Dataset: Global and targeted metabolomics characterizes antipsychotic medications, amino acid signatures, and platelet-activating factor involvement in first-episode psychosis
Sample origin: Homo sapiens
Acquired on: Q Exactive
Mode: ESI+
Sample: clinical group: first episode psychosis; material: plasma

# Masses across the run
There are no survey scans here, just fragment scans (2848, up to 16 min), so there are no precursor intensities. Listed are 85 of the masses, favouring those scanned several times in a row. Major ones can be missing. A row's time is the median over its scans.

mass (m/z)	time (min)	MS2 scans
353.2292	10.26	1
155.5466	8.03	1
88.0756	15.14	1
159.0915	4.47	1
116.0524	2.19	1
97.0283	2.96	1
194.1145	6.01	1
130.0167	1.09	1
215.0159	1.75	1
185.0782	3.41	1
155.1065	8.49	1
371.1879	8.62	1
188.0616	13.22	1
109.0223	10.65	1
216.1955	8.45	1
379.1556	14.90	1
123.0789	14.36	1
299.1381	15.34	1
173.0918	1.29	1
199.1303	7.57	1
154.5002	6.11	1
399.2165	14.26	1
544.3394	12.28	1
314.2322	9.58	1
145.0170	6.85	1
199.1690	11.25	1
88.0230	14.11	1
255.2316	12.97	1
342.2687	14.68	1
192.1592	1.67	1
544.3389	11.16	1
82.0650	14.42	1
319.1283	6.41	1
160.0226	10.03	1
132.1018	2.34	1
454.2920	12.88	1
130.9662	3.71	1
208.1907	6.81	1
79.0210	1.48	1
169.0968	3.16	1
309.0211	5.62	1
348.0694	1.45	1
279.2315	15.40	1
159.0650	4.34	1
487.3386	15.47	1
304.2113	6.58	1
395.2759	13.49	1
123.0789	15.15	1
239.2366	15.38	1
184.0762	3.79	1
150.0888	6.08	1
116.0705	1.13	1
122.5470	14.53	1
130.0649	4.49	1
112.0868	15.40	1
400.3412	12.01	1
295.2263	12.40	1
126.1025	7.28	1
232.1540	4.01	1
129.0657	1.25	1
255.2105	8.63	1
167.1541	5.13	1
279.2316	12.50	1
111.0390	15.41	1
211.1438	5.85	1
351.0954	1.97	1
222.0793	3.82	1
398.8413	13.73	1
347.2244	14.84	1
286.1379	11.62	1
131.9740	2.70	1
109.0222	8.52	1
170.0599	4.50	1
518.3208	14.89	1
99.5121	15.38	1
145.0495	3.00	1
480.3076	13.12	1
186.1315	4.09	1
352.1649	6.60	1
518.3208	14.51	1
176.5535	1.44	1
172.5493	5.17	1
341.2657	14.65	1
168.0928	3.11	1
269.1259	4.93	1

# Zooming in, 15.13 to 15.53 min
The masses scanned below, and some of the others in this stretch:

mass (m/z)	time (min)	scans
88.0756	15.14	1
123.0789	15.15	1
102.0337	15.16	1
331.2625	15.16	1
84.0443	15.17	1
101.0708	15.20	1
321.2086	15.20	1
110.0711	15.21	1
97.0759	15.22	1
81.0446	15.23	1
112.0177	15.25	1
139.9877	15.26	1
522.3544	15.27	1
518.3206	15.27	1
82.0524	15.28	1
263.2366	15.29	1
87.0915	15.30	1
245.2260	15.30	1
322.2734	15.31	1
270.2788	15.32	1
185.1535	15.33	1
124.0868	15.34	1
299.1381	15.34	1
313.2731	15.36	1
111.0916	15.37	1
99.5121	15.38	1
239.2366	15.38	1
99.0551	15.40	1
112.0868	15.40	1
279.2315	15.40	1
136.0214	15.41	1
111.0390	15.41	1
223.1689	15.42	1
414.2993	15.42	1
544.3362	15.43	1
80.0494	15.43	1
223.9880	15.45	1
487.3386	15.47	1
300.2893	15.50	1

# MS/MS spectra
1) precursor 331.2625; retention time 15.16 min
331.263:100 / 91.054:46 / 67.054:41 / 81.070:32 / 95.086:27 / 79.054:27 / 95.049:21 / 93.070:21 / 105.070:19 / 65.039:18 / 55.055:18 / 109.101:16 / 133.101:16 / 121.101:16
Ion formula C22H35O2+; adduct and structure open. Confidence 1.00.
Fragment ions: m/z 55.055 C4H7+; m/z 65.039 C5H5+; m/z 67.054 C5H7+; m/z 79.054 C6H7+; m/z 81.070 C6H9+; m/z 91.054 C7H7+; m/z 93.070 C7H9+; m/z 95.049 C6H7O+; m/z 95.086 C7H11+; m/z 105.070 C8H9+; m/z 109.101 C8H13+; m/z 121.101 C9H13+; m/z 133.101 C10H13+; m/z 331.263 C22H35O2+ precursor

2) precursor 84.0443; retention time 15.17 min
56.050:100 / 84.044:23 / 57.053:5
Ion formula C4H6NO+; adduct and structure open. Confidence 1.00.
Fragment ions: m/z 56.050 C3H6N+ loss of CO; m/z 84.044 C4H6NO+ precursor

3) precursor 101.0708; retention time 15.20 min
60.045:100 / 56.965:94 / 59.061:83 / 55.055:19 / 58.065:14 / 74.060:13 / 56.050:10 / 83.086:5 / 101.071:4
Ion formula C4H9N2O+; adduct and structure open. Confidence 0.95.
Fragment ions: m/z 56.050 C3H6N+ loss of CH3NO; m/z 58.065 C3H8N+ loss of HNCO; m/z 59.061 C2H7N2+ loss of C2H2O; m/z 60.045 C2H6NO+ loss of C2H3N; m/z 74.060 C3H8NO+ loss of HCN; m/z 101.071 C4H9N2O+ precursor

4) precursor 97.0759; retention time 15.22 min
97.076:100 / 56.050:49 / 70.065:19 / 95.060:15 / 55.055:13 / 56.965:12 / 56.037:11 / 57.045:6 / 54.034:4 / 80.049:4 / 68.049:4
Ion formula C5H9N2+; adduct and structure open. Confidence 1.00.
Fragment ions: m/z 54.034 C3H4N+ loss of C2H5N; m/z 55.055 C4H7+ loss of CH2N2; m/z 56.050 C3H6N+ loss of C2H3N; m/z 57.045 C2H5N2+ loss of C3H4; m/z 68.049 C4H6N+ loss of CH3N; m/z 70.065 C4H8N+ loss of HCN; m/z 80.049 C5H6N+ loss of NH3; m/z 97.076 C5H9N2+ precursor

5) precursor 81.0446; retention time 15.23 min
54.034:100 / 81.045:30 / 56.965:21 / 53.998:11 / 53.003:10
Ion formula C4H5N2+; adduct and structure open. Possibly formed in the source. Confidence 0.98.
Fragment ions: m/z 54.034 C3H4N+ loss of HCN; m/z 81.045 C4H5N2+ precursor

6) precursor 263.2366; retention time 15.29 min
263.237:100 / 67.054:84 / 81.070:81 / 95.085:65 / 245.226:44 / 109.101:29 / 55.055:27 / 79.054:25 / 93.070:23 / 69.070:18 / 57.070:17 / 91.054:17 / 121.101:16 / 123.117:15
Ion formula C18H31O+; adduct and structure open. Confidence 1.00. Likely class: Fatty Acyls.
Fragment ions: m/z 55.055 C4H7+; m/z 57.070 C4H9+; m/z 67.054 C5H7+; m/z 69.070 C5H9+; m/z 79.054 C6H7+; m/z 81.070 C6H9+; m/z 91.054 C7H7+; m/z 93.070 C7H9+; m/z 95.085 C7H11+; m/z 109.101 C8H13+; m/z 121.101 C9H13+; m/z 123.117 C9H15+; m/z 245.226 C18H29+ loss of H2O; m/z 263.237 C18H31O+ precursor

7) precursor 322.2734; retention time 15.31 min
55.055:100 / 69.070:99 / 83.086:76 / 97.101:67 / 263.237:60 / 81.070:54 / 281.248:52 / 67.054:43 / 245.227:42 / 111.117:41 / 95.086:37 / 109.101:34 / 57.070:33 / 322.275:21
Ion formula C20H36NO2+; adduct and structure open. Confidence 0.97.
Fragment ions: m/z 55.055 C4H7+; m/z 57.070 C4H9+; m/z 67.054 C5H7+; m/z 69.070 C5H9+; m/z 81.070 C6H9+; m/z 83.086 C6H11+; m/z 95.086 C7H11+; m/z 97.101 C7H13+; m/z 109.101 C8H13+; m/z 111.117 C8H15+; m/z 245.227 C18H29+ loss of C2H7NO2; m/z 263.237 C18H31O+ loss of C2H5NO; m/z 281.248 C18H33O2+ loss of C2H3N; m/z 322.275 C20H36NO2+ precursor

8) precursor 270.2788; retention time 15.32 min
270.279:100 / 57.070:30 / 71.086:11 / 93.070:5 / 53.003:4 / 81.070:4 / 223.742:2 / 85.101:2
Ion formula C17H36NO+; adduct and structure open. Confidence 1.00.
Fragment ions: m/z 57.070 C4H9+; m/z 71.086 C5H11+; m/z 81.070 C6H9+; m/z 85.101 C6H13+; m/z 93.070 C7H9+; m/z 270.279 C17H36NO+ precursor

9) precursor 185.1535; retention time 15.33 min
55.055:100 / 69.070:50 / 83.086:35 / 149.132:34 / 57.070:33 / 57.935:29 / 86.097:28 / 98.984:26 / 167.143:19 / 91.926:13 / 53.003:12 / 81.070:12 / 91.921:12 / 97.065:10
Losses from the precursor: H2O to 167.143, 2 H2O to 149.132. Low-mass fragments fit 167.143 C11H19O+, 97.065 C6H9O+, 83.086 C6H11+, 81.070 C6H9+, 69.070 C5H9+, 57.070 C4H9+, 55.055 C4H7+.

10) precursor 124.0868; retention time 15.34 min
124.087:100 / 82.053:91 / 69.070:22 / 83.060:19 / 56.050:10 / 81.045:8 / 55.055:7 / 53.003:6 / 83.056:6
Ion formula C6H10N3+; adduct and structure open. Confidence 0.99.
Fragment ions: m/z 55.055 C4H7+ loss of C2H3N3; m/z 56.050 C3H6N+ loss of C3H4N2; m/z 69.070 C5H9+ loss of CHN3; m/z 81.045 C4H5N2+ loss of C2H5N; m/z 83.060 C4H7N2+ loss of C2H3N; m/z 124.087 C6H10N3+ precursor

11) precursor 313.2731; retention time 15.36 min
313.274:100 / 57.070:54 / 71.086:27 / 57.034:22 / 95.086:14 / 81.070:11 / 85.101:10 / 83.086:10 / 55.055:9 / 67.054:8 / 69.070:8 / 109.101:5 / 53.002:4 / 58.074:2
Ion formula C19H37O3+; adduct and structure open. Confidence 1.00.
Fragment ions: m/z 53.002 C3HO+; m/z 55.055 C4H7+; m/z 57.034 C3H5O+; m/z 57.070 C4H9+; m/z 67.054 C5H7+; m/z 69.070 C5H9+; m/z 71.086 C5H11+; m/z 81.070 C6H9+; m/z 83.086 C6H11+; m/z 85.101 C6H13+; m/z 95.086 C7H11+; m/z 109.101 C8H13+; m/z 313.274 C19H37O3+ precursor

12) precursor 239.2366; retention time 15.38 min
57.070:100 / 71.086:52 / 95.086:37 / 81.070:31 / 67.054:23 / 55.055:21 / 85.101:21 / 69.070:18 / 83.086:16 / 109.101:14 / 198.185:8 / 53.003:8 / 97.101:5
Ion formula C16H31O+; adduct and structure open. Confidence 1.00.
Fragment ions: m/z 55.055 C4H7+; m/z 57.070 C4H9+; m/z 67.054 C5H7+; m/z 69.070 C5H9+; m/z 71.086 C5H11+; m/z 81.070 C6H9+; m/z 83.086 C6H11+; m/z 85.101 C6H13+; m/z 95.086 C7H11+; m/z 97.101 C7H13+; m/z 109.101 C8H13+

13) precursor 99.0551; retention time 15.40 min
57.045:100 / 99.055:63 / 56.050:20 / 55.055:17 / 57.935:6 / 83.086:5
Ion C4H7N2O+, likely [M+H]+ of C4H6N2O; structure open. Confidence 0.91.
Fragment ions: m/z 56.050 C3H6N+ loss of HNCO; m/z 57.045 C2H5N2+ loss of C2H2O; m/z 99.055 C4H7N2O+ precursor
Possible structures (probability): N-cyano-N-methylacetamide, CC(=O)N(C)C#N as [M+H]+: 6%; CC(=O)NNC(C)=O as [M+H-H2O]+: 6%; something else: 88%

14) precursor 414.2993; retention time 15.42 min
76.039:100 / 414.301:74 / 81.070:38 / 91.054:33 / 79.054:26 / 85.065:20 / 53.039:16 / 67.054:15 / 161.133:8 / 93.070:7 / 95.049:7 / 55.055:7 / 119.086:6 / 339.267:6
Ion formula C26H40NO3+; adduct and structure open. Confidence 1.00.
Fragment ions: m/z 53.039 C4H5+; m/z 55.055 C4H7+; m/z 67.054 C5H7+; m/z 76.039 C2H6NO2+; m/z 79.054 C6H7+; m/z 81.070 C6H9+; m/z 85.065 C5H9O+; m/z 91.054 C7H7+; m/z 93.070 C7H9+; m/z 95.049 C6H7O+; m/z 119.086 C9H11+; m/z 161.133 C12H17+; m/z 339.267 C24H35O+ loss of C2H5NO2; m/z 414.301 C26H40NO3+ precursor

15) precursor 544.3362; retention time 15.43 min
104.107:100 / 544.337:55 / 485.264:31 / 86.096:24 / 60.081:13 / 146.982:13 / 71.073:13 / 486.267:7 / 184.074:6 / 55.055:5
Level 3: C26H52NO7P | [M+Na]+ | LPC 18:1 or isomer. The chain is known only by its carbons and double bonds.
Fragment ions: m/z 86.096 C5H12N+; m/z 104.107 C5H14NO+; m/z 146.982 C2H5NaO4P+; m/z 485.264 C23H43NaO7P+ loss of C3H9N; m/z 544.337 C26H52NNaO7P+ precursor

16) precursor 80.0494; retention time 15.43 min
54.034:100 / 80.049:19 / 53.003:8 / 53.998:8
Ion formula C5H6N+; adduct and structure open. Confidence 0.99.
Fragment ions: m/z 54.034 C3H4N+ loss of C2H2; m/z 80.049 C5H6N+ precursor

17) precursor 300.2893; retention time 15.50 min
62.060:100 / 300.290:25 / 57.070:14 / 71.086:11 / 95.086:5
[M+H]+, C18H37NO2, CCCCCCCCCCCCCCCC(=O)NCCO, Palmitoylethanolamide [level 2] Shorthand NAE 16:0. Chain, branch and double-bond positions are not determined.
Fragment ions: m/z 57.070 C4H9+; m/z 62.060 C2H8NO+; m/z 71.086 C5H11+; m/z 95.086 C7H11+; m/z 300.290 C18H38NO2+ precursor

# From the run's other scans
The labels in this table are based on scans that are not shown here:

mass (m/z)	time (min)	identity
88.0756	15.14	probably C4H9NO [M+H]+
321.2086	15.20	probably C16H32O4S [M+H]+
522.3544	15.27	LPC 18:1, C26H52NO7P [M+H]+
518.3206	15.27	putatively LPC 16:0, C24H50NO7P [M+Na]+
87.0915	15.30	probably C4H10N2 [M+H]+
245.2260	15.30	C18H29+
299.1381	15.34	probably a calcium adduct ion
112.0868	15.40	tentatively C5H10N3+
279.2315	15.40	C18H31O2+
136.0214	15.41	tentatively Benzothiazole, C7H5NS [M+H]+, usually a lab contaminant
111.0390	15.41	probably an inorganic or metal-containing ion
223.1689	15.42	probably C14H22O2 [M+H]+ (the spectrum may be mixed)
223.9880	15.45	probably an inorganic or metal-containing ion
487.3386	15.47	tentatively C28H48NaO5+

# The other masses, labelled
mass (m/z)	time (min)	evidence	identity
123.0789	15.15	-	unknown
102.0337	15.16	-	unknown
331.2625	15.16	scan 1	C22H35O2+
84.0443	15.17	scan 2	C4H6NO+
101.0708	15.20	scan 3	C4H9N2O+
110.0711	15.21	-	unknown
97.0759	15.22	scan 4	C5H9N2+
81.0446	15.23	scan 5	probably C4H5N2+
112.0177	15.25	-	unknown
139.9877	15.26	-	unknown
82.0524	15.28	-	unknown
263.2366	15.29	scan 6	C18H31O+
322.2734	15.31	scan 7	C20H36NO2+
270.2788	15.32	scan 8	C17H36NO+
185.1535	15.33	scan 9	unknown
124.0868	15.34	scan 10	C6H10N3+
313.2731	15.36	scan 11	C19H37O3+
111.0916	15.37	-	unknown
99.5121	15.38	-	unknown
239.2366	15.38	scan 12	C16H31O+
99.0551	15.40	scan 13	probably C4H6N2O [M+H]+
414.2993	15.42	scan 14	C26H40NO3+
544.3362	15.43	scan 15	tentatively LPC 18:1 or an isomer, C26H52NO7P [M+Na]+
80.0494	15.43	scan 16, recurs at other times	C5H6N+ (perhaps background, or a peak's tail)
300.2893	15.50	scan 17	putatively Palmitoylethanolamide or an isomer, C18H37NO2 [M+H]+